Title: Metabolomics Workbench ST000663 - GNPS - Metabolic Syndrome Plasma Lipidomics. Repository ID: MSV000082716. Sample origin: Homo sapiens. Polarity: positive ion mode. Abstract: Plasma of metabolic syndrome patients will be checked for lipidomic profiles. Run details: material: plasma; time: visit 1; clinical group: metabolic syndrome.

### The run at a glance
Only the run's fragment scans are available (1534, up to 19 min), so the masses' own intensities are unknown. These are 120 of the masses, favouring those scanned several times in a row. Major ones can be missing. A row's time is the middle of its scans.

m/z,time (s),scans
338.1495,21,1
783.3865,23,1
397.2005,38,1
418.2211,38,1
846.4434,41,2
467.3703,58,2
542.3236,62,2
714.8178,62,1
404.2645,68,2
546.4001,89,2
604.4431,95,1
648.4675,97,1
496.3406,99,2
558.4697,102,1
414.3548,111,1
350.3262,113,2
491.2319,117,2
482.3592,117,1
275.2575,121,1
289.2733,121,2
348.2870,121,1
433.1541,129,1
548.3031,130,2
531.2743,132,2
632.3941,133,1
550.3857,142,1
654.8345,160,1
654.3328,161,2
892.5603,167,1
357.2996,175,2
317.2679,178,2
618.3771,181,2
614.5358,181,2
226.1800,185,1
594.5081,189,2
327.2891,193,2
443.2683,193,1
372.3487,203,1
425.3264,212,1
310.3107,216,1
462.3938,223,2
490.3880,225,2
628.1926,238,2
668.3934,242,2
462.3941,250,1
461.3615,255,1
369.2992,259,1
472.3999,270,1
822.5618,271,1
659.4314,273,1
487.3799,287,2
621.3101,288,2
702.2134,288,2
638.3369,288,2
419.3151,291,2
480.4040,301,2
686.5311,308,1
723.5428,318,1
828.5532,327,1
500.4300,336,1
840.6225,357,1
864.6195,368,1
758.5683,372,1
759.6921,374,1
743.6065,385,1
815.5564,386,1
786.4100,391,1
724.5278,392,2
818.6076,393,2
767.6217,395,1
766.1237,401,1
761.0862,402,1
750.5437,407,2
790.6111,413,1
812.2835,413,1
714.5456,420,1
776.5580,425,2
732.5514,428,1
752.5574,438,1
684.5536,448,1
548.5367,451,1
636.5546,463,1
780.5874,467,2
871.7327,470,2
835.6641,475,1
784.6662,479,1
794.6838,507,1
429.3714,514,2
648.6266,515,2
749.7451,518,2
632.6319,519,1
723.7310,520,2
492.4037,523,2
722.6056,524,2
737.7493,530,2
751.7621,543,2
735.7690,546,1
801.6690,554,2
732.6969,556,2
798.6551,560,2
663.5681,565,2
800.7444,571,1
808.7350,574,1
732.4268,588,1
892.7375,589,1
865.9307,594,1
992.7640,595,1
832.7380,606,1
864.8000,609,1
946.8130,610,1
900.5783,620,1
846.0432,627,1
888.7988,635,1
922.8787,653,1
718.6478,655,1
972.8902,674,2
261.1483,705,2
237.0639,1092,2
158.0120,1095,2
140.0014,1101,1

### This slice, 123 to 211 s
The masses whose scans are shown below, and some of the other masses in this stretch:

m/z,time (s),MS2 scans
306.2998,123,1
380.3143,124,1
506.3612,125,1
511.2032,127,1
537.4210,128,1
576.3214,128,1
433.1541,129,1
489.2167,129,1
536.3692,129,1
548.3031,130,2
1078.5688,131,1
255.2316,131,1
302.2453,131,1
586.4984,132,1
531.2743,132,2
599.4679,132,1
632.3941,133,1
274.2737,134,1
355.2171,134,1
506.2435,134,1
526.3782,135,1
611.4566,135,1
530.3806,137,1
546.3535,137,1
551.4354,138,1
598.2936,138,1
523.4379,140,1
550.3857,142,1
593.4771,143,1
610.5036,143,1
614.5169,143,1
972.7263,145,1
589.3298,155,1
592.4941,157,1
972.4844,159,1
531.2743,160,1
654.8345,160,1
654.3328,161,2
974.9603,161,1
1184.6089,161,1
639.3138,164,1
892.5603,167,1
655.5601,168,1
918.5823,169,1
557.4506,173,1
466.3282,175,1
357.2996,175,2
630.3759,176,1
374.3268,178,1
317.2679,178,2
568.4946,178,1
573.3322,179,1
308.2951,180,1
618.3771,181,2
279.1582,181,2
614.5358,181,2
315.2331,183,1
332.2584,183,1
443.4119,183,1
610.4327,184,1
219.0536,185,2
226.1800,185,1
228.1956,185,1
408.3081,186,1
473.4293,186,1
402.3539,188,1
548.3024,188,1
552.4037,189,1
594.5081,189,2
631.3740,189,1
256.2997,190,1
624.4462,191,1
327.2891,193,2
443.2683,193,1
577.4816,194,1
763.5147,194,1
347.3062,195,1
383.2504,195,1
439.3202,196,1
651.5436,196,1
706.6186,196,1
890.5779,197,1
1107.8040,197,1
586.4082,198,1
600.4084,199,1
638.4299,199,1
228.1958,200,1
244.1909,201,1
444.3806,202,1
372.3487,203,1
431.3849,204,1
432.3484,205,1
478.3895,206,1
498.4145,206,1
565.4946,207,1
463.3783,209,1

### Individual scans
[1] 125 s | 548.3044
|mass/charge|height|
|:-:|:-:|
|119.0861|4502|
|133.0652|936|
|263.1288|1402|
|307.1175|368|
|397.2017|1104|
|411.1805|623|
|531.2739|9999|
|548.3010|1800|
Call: Ion C33H42NO6+, likely [M+NH4]+ of C33H38O6; structure open.
Fragment ions: 119.0861 C9H11+; 133.0652 C9H9O+; 263.1288 C15H19O4+; 397.2017 C24H29O5+ loss of C9H13NO; 411.1805 C24H27O6+ loss of C9H15N; 531.2739 C33H39O6+ loss of NH3; 548.3010 C33H42NO6+ (precursor)

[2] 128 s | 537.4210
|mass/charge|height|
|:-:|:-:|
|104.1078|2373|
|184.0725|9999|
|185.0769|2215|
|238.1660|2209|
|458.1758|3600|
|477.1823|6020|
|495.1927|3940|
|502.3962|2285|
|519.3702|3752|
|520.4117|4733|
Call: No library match. No confident formula. Low-mass fragments fit 104.1078 C5H14NO+. Often a marker: 104.1078 (choline); isomers are possible.

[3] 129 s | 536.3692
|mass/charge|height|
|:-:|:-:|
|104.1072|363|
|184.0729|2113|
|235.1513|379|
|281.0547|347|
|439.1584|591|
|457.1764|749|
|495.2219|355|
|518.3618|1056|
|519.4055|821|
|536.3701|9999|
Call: LPC 19:1, C27H54NO7P, [M+H]+; lysophosphatidylcholine by its class-specific fragments.
Fragment ions: 104.1072 C5H14NO+; 184.0729 C5H15NO4P+; 518.3618 C27H53NO6P+ loss of H2O; 536.3701 C27H55NO7P+ (precursor)

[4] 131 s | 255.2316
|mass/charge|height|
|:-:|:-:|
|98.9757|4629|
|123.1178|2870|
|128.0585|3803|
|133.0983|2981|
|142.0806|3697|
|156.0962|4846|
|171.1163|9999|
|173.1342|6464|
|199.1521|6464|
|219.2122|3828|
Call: Best ion formula, uncertain: C16H31O2+.

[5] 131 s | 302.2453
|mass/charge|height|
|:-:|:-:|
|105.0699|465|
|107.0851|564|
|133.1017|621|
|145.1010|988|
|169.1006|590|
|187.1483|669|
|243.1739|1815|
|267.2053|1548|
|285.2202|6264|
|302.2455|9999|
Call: The ion is C20H32NO+.
Fragment ions: 105.0699 C8H9+ loss of C12H23NO; 107.0851 C8H11+ loss of C12H21NO; 133.1017 C10H13+ loss of C10H19NO; 145.1010 C11H13+ loss of C9H19NO; 187.1483 C14H19+ loss of C6H13NO; 243.1739 C17H23O+ loss of C3H9N; 285.2202 C20H29O+ loss of NH3; 302.2455 C20H32NO+ (precursor)

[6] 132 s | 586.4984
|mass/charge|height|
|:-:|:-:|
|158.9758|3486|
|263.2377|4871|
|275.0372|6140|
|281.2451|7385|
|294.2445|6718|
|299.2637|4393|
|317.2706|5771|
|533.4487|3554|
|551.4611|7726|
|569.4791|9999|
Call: Best ion formula, uncertain: C34H68NO6+. A better scan would help confirm this.

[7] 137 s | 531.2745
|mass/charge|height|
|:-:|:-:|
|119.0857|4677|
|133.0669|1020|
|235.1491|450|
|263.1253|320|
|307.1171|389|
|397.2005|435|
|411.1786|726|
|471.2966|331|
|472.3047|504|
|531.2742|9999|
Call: This mass peaks at the same time as that of scan 1, and the two masses fit one molecule, C33H38O6, as [M+NH4]+ there and [M+H]+ here. That would make the ion C33H39O6+.
Fragment ions: 119.0857 C9H11+; 235.1491 C18H19+; 307.1171 C16H19O6+; 397.2005 C24H29O5+ loss of C9H10O; 411.1786 C24H27O6+ loss of C9H12; 531.2742 C33H39O6+ (precursor)

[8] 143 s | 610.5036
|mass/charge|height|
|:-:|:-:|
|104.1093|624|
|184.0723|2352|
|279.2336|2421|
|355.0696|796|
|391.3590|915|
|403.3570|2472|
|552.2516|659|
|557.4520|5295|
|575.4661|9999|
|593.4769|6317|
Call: Ion C36H68NO6+, likely [M+NH4]+ of C36H64O6; structure open.
Fragment ions: 279.2336 C18H31O2+; 391.3590 C26H47O2+; 403.3570 C27H47O2+; 575.4661 C36H63O5+ loss of H2O + NH3; 593.4769 C36H65O6+ loss of NH3

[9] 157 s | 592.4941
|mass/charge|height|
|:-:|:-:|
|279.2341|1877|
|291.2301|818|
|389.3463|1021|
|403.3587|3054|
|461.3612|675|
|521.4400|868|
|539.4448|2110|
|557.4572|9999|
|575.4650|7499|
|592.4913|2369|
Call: Ion C36H66NO5+, likely [M+NH4]+ of C36H62O5; structure open.
Fragment ions: 279.2341 C18H31O2+; 291.2301 C19H31O2+; 403.3587 C27H47O2+ loss of C9H19NO3; 461.3612 C29H49O4+ loss of C7H17NO; 539.4448 C36H59O3+ loss of 2 H2O + NH3; 557.4572 C36H61O4+ loss of H2O + NH3; 575.4650 C36H63O5+ loss of NH3; 592.4913 C36H66NO5+ (precursor)

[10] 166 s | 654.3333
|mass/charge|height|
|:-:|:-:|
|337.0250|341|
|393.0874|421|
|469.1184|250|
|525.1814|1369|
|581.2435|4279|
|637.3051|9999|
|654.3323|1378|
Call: [M+NH4]+ of C33H50O8P2; best candidate, uncertain: CC(C)(C)c1ccc(OP2(=O)OCC3(CO2)COP(=O)(Oc2ccc(C(C)(C)C)cc2C(C)(C)C)OC3)c(C(C)(C)C)c1.
Chance of each structure for C33H50O8P2 [M+NH4]+: CC(C)(C)c1ccc(OP2(=O)OCC3(CO2)COP(=O)(Oc2ccc(C(C)(C)C)cc2C(C)(C)C)OC3)c(C(C)(C)C)c1, p=63%; not listed, p=37%
Fragment ions: 393.0874 C15H23O8P2+; 525.1814 C25H35O8P2+ loss of C8H19N; 581.2435 C29H43O8P2+ loss of C4H11N; 637.3051 C33H51O8P2+ loss of NH3; 654.3323 C33H54NO8P2+ (precursor)

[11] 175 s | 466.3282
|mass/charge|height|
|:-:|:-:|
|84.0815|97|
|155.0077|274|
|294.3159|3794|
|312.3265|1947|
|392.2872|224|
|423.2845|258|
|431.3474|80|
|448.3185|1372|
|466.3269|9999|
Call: Ion C23H49NO6P+, likely [M+H]+ of C23H48NO6P; structure open. Likely class: Glycerophospholipids.
Fragment ions: 294.3159 C20H40N+ loss of C3H9O6P; 312.3265 C20H42NO+ loss of C3H7O5P; 423.2845 C21H44O6P+ loss of C2H5N; 448.3185 C23H47NO5P+ loss of H2O; 466.3269 C23H49NO6P+ (precursor)

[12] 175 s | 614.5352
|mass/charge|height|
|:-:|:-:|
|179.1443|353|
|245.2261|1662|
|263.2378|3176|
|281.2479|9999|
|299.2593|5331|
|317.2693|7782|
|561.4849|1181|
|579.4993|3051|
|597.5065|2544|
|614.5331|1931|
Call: The ion is C36H72NO6+.
Fragment ions: 245.2261 C18H29+; 263.2378 C18H31O+; 281.2479 C18H33O2+; 299.2593 C18H35O3+; 317.2693 C18H37O4+; 561.4849 C36H65O4+ loss of 2 H2O + NH3; 579.4993 C36H67O5+ loss of H2O + NH3; 597.5065 C36H69O6+ loss of NH3; 614.5331 C36H72NO6+ (precursor)

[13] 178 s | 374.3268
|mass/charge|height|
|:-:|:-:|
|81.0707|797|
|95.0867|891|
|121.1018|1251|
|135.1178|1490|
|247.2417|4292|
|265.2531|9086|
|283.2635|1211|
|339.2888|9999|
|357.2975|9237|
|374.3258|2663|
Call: Lipid MG 18:1 (C21H40O4, [M+NH4]+); chains and positions are not fixed.
Fragment ions: 81.0707 C6H9+; 95.0867 C7H11+; 121.1018 C9H13+; 135.1178 C10H15+; 247.2417 C18H31+; 265.2531 C18H33O+; 283.2635 C18H35O2+ loss of C3H9NO2; 339.2888 C21H39O3+ loss of H2O + NH3; 357.2975 C21H41O4+ loss of NH3; 374.3258 C21H44NO4+ (precursor)

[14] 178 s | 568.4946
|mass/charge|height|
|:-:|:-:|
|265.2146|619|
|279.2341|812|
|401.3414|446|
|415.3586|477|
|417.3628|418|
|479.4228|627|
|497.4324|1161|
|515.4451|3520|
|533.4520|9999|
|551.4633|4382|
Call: Best ion formula, uncertain: C34H66NO5+.

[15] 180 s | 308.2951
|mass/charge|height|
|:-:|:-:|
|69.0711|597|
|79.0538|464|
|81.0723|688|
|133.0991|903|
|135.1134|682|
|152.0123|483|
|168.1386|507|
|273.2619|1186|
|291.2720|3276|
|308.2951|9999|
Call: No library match. No confident formula. Low-mass fragments fit 79.0538 C6H7+, 69.0711 C5H9+.

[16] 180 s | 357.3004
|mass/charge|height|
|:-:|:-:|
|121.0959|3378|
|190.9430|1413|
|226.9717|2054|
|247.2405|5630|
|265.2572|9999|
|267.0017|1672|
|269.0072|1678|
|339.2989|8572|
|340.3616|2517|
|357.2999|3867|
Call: Appears at about the same time as scan 13, and together they fit one molecule, C21H40O4, as [M+NH4]+ there and [M+H]+ here. That would make the ion C21H41O4+.

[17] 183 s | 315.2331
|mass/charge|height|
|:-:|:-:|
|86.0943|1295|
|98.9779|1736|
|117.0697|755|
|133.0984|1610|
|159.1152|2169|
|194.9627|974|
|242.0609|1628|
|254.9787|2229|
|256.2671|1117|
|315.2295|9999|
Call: Best ion formula, uncertain: C21H31O2+. This ion alone may not settle the call.

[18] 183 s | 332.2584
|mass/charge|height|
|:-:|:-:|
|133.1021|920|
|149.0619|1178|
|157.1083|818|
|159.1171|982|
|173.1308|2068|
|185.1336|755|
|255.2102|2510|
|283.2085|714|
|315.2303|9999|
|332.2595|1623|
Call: The ion is C21H34NO2+.
Chance of each structure for C21H30O2 [M+NH4]+: Methyl dehydroabietate, COC(=O)C1(C)CCCC2(C)c3ccc(C(C)C)cc3CCC12, p=36%; not listed, p=64%
Fragment ions: 133.1021 C10H13+ loss of C11H21NO2; 159.1171 C12H15+ loss of C9H19NO2; 185.1336 C14H17+ loss of C7H17NO2; 255.2102 C19H27+ loss of C2H7NO2; 315.2303 C21H31O2+ loss of NH3; 332.2595 C21H34NO2+ (precursor)

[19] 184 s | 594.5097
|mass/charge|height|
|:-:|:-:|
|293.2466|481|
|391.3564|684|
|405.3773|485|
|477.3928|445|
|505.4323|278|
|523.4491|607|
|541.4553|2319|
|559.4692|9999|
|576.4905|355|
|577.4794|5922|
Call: Ion C36H68NO5+, likely [M+NH4]+ of C36H64O5; structure open.
Fragment ions: 293.2466 C19H33O2+; 391.3564 C26H47O2+; 477.3928 C30H53O4+ loss of C6H15NO; 523.4491 C36H59O2+; 559.4692 C36H63O4+ loss of H2O + NH3; 577.4794 C36H65O5+ loss of NH3

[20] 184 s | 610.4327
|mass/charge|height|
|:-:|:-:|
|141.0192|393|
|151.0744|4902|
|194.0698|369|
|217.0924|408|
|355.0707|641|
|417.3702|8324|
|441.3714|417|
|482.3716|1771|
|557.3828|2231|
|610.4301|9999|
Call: The ion is C34H60NO8+. Likely class: Prenol lipids.
Fragment ions: 141.0192 C6H5O4+; 151.0744 C9H11O2+; 417.3702 C28H49O2+ loss of C6H11NO6; 441.3714 C30H49O2+ loss of C4H11NO6; 482.3716 C24H52NO8+ loss of C10H8; 557.3828 C34H53O6+ loss of 2 H2O + NH3; 610.4301 C34H60NO8+ (precursor)

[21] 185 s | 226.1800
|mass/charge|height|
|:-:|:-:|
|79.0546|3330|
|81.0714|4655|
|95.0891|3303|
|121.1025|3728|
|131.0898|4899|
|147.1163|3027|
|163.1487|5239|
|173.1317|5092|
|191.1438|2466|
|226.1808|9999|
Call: The ion is C13H24NO2+.
Fragment ions: 79.0546 C6H7+ loss of C7H17NO2; 121.1025 C9H13+ loss of C4H11NO2; 147.1163 C11H15+; 163.1487 C12H19+ loss of CH5NO2; 173.1317 C13H17+ loss of 2 H2O + NH3; 191.1438 C13H19O+ loss of H2O + NH3; 226.1808 C13H24NO2+ (precursor)

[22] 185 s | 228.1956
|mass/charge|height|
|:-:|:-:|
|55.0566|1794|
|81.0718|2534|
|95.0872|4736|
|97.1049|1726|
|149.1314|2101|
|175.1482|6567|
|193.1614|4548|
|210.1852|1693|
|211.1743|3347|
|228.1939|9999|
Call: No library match. No confident formula. Precursor loses H2O to 210.1852.

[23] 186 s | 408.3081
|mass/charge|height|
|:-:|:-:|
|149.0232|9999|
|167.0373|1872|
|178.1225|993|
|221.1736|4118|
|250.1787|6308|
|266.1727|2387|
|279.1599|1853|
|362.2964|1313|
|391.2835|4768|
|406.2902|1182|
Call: The ion is C24H42NO4+. Likely class: Benzene and substituted derivatives.
Fragment ions: 149.0232 C8H5O3+; 178.1225 C11H16NO+; 221.1736 C11H25O4+ loss of C13H17N; 250.1787 C15H24NO2+ loss of C9H18O2; 279.1599 C16H23O4+ loss of C8H19N; 391.2835 C24H39O4+ loss of NH3

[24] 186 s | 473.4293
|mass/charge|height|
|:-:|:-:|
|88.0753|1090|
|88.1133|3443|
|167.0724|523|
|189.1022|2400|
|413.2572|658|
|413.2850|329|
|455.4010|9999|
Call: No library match. No confident formula. Low-mass fragments fit 88.1133 C5H14N+, 88.0753 C4H10NO+.

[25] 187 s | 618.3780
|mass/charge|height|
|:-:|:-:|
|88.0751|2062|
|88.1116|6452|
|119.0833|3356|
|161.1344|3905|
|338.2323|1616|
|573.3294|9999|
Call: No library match. No confident formula. Low-mass fragments fit 88.1116 C5H14N+, 88.0751 C4H10NO+.

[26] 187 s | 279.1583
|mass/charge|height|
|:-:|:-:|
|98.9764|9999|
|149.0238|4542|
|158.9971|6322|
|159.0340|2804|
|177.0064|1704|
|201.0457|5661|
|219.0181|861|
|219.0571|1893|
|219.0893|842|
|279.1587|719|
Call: Reads as calcium adduct ion (CaC10H27N2O4+).

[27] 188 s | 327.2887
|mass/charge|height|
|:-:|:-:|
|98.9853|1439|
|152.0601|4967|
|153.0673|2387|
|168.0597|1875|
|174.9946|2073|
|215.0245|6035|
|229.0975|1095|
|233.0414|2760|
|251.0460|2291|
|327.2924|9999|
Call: Best ion formula, uncertain: C20H39O3+. A better scan would help confirm this.

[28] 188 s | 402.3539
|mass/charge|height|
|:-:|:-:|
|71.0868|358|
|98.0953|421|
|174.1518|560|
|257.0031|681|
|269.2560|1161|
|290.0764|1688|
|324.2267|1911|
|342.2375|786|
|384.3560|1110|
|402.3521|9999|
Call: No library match. No confident formula. Low-mass fragments fit 98.0953 C6H12N+, 71.0868 C5H11+.

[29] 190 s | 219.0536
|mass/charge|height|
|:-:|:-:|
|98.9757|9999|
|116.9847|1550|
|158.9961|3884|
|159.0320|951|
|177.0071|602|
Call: Likely metal adduct ion.

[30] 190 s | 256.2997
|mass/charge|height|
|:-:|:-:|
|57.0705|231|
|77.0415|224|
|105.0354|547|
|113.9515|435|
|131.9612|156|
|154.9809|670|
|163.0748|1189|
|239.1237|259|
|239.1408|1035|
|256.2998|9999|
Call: Best ion formula, uncertain: C17H38N+. This spectrum alone may not be enough to confirm it.

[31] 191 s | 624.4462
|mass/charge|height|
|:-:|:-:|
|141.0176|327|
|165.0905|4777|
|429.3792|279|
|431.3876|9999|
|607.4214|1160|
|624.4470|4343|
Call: Ion C35H62NO8+, likely [M+NH4]+ of C35H58O8; structure open. Likely class: Prenol lipids.
Chance of each structure for C35H58O8 [M+NH4]+: Cc1c(C)c2c(c(C)c1OC1OC(C(=O)O)C(O)C(O)C1O)CCC(C)(CCCC(C)CCCC(C)CCCC(C)C)O2 (in silico), p=23%; not listed, p=77%
Fragment ions: 165.0905 C10H13O2+; 431.3876 C29H51O2+ loss of C6H11NO6; 607.4214 C35H59O8+ loss of NH3; 624.4470 C35H62NO8+ (precursor)

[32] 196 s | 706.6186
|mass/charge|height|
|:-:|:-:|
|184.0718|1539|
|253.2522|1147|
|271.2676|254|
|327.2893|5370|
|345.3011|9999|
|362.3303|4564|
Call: A weak lead: MG 17:0, C20H40O4, [2M+NH4]+. This ion alone may not settle the call.
Fragment ions: 253.2522 C17H33O+; 327.2893 C20H39O3+; 345.3011 C20H41O4+

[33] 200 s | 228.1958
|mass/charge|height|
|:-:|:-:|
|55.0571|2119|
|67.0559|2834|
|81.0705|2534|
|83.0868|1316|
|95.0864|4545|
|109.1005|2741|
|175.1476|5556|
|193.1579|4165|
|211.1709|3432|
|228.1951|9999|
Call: The ion is C13H26NO2+. Likely class: Fatty Acyls.
Fragment ions: 81.0705 C6H9+ loss of C7H17NO2; 83.0868 C6H11+ loss of C7H15NO2; 95.0864 C7H11+ loss of C6H15NO2; 109.1005 C8H13+ loss of C5H13NO2; 175.1476 C13H19+ loss of 2 H2O + NH3; 193.1579 C13H21O+ loss of H2O + NH3; 211.1709 C13H23O2+ loss of NH3; 228.1951 C13H26NO2+ (precursor)

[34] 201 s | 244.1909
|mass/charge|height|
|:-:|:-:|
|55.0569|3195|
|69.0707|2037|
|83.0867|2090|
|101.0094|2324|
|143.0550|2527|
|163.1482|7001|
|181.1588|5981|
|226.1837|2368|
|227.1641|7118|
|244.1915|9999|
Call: The ion is C13H26NO3+.
Chance of each structure for C13H25NO3 [M+H]+: 13-amino-13-oxotridecanoic acid, NC(=O)CCCCCCCCCCCC(=O)O (in silico), p=11%; not listed, p=89%
Fragment ions: 69.0707 C5H9+ loss of C8H17NO3; 83.0867 C6H11+ loss of C7H15NO3; 163.1482 C12H19+; 181.1588 C12H21O+ loss of CH5NO2; 227.1641 C13H23O3+ loss of NH3; 244.1915 C13H26NO3+ (precursor)

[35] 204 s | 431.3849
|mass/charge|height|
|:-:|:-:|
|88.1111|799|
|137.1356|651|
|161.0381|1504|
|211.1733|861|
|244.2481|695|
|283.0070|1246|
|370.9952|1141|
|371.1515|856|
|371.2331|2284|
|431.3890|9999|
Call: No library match. No confident formula. Low-mass fragments fit 88.1111 C5H14N+.

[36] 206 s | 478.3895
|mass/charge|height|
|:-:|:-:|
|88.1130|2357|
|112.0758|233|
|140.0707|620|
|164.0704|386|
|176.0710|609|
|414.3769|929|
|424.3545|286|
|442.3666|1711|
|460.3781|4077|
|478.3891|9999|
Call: The ion is C29H52NO4+. Likely class: Steroids and steroid derivatives.
Fragment ions: 88.1130 C5H14N+; 112.0758 C6H10NO+; 140.0707 C7H10NO2+; 164.0704 C9H10NO2+; 176.0710 C10H10NO2+; 442.3666 C29H48NO2+ loss of 2 H2O; 460.3781 C29H50NO3+ loss of H2O; 478.3891 C29H52NO4+ (precursor)

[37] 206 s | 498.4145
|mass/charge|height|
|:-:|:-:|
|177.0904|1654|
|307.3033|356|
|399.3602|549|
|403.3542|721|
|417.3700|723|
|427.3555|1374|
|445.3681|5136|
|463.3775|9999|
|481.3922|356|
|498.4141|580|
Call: Ion C29H56NO5+, likely [M+NH4]+ of C29H52O5; structure open.
Fragment ions: 177.0904 C11H13O2+; 399.3602 C28H47O+; 417.3700 C28H49O2+; 427.3555 C29H47O2+; 445.3681 C29H49O3+ loss of 2 H2O + NH3; 463.3775 C29H51O4+ loss of H2O + NH3; 498.4141 C29H56NO5+ (precursor)

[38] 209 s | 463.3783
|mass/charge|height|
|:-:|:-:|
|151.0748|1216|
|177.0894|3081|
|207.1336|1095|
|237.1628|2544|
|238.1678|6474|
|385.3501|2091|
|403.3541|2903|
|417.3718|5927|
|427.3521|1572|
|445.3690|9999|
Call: Elutes with scan 37, and together they fit one molecule, C29H52O5, as [M+NH4]+ there and [M+H-H2O]+ here. The ion is then C29H51O4+.
Chance of each structure for C29H50O4 [M+H]+: Alpha-Tocospiro A, CC(=O)C1(O)C(C)=C(C)C(=O)C12CCC(C)(CCCC(C)CCCC(C)CCCC(C)C)O2, p=15%; CC(=O)C12OC(C)(CCCC(C)CCCC(C)CCCC(C)C)CCC1(O)C(=O)C(C)=C2C, p=7%; CC1=C(C)C(=O)C2(CCC(C)(CCCC(C)CCCC(C)CCCC(C)C)O2)C(C)(O)C1=O, p=4%; not listed, p=74%
Fragment ions: 151.0748 C9H11O2+; 237.1628 C18H21+; 417.3718 C28H49O2+ loss of CH2O2; 445.3690 C29H49O3+ loss of H2O

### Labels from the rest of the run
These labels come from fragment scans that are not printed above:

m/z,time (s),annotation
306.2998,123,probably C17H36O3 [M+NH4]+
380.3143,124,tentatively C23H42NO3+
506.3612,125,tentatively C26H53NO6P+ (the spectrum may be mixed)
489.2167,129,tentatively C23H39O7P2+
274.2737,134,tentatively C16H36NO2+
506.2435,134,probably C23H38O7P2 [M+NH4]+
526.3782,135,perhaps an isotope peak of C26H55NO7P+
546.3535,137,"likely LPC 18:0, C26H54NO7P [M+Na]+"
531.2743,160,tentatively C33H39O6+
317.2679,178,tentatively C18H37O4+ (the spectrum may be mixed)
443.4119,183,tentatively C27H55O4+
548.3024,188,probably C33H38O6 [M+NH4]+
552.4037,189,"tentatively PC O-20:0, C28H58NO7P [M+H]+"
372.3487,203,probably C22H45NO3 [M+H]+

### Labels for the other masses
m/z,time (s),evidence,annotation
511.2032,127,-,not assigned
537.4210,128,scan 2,not assigned
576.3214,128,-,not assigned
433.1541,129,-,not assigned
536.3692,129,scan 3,"LPC 19:1, C27H54NO7P [M+H]+"
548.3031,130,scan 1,probably C33H38O6 [M+NH4]+
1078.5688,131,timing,probably [2M+NH4]+ of the molecule that gives 548.3031 (C33H38O6)
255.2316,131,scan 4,tentatively C16H31O2+
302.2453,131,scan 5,C20H32NO+
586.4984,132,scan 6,tentatively C34H68NO6+
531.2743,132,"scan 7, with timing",probably [M+H]+ of the molecule that gives 548.3031 (C33H38O6)
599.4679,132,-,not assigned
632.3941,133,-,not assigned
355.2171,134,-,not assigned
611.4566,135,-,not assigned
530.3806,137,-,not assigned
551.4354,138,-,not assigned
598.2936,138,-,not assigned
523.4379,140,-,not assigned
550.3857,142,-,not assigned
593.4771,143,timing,probably [M+H]+ of the molecule that gives 610.5036 (C36H64O6)
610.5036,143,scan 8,probably C36H64O6 [M+NH4]+
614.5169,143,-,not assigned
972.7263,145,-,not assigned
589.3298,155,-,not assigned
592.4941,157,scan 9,probably C36H62O5 [M+NH4]+
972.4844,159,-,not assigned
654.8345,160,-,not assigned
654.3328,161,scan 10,"tentatively CC(C)(C)c1ccc(OP2(=O)OCC3(CO2)COP(=O)(Oc2ccc(C(C)(C)C)cc2C(C)(C)C)OC3)c(C(C)(C)C)c1, C33H50O8P2 [M+NH4]+, usually a lab contaminant"
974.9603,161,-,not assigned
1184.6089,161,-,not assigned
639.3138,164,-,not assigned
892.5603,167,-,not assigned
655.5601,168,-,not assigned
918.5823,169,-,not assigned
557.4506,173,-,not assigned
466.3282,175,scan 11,probably C23H48NO6P [M+H]+
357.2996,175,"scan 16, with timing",probably [M+H]+ of the molecule that gives 374.3268 (MG 18:1)
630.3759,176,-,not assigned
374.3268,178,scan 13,"MG 18:1, C21H40O4 [M+NH4]+"
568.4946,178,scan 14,tentatively C34H66NO5+
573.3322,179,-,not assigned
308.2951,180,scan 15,not assigned
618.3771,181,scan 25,not assigned
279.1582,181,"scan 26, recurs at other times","probably a calcium adduct ion (perhaps background, or a peak's tail)"
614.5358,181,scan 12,C36H72NO6+
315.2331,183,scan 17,tentatively C21H31O2+
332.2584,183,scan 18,C21H34NO2+
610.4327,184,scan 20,C34H60NO8+
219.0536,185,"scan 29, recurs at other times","probably a metal adduct ion (perhaps background, or a peak's tail)"
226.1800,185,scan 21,C13H24NO2+
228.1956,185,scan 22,not assigned
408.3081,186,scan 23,C24H42NO4+
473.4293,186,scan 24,not assigned
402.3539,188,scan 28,not assigned
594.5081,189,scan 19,probably C36H64O5 [M+NH4]+
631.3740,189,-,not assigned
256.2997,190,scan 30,tentatively C17H38N+
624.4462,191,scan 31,probably C35H58O8 [M+NH4]+
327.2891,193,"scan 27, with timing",probably [M+H-H2O]+ of the molecule that gives 706.6186 (tentatively MG 17:0)
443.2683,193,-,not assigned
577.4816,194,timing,probably [M+H]+ of the molecule that gives 594.5081 (C36H64O5)
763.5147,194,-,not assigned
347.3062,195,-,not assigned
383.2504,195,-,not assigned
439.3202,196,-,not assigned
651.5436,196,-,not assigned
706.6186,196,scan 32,"tentatively MG 17:0, C20H40O4 [2M+NH4]+"
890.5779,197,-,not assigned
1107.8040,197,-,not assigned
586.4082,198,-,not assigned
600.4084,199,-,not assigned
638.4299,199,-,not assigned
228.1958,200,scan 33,C13H26NO2+
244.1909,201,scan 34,C13H26NO3+
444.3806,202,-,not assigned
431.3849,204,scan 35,not assigned
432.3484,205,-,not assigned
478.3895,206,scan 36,C29H52NO4+
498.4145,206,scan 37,probably C29H52O5 [M+NH4]+
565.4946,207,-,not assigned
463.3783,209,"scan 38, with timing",probably [M+H-H2O]+ of the molecule that gives 498.4145 (C29H52O5)

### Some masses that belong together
- At 130 s, 3 masses probably come from one molecule, C33H38O6: 548.3031 [M+NH4]+, 531.2743 [M+H]+ and 1078.5688 [2M+NH4]+.
- At 143 s, 2 masses probably come from one molecule, C36H64O6: 610.5036 [M+NH4]+ and 593.4771 [M+H]+.
- At 178 s, 2 masses probably come from one molecule, MG 18:1 (C21H40O4): 374.3268 [M+NH4]+ and 357.2996 [M+H]+.
- At 189 s, 2 masses probably come from one molecule, C36H64O5: 594.5081 [M+NH4]+ and 577.4816 [M+H]+.
- At 196 s, 2 masses probably come from one molecule, tentatively MG 17:0 (C20H40O4): 706.6186 [2M+NH4]+ and 327.2891 [M+H-H2O]+.
- At 206 s, 2 masses probably come from one molecule, C29H52O5: 498.4145 [M+NH4]+ and 463.3783 [M+H-H2O]+.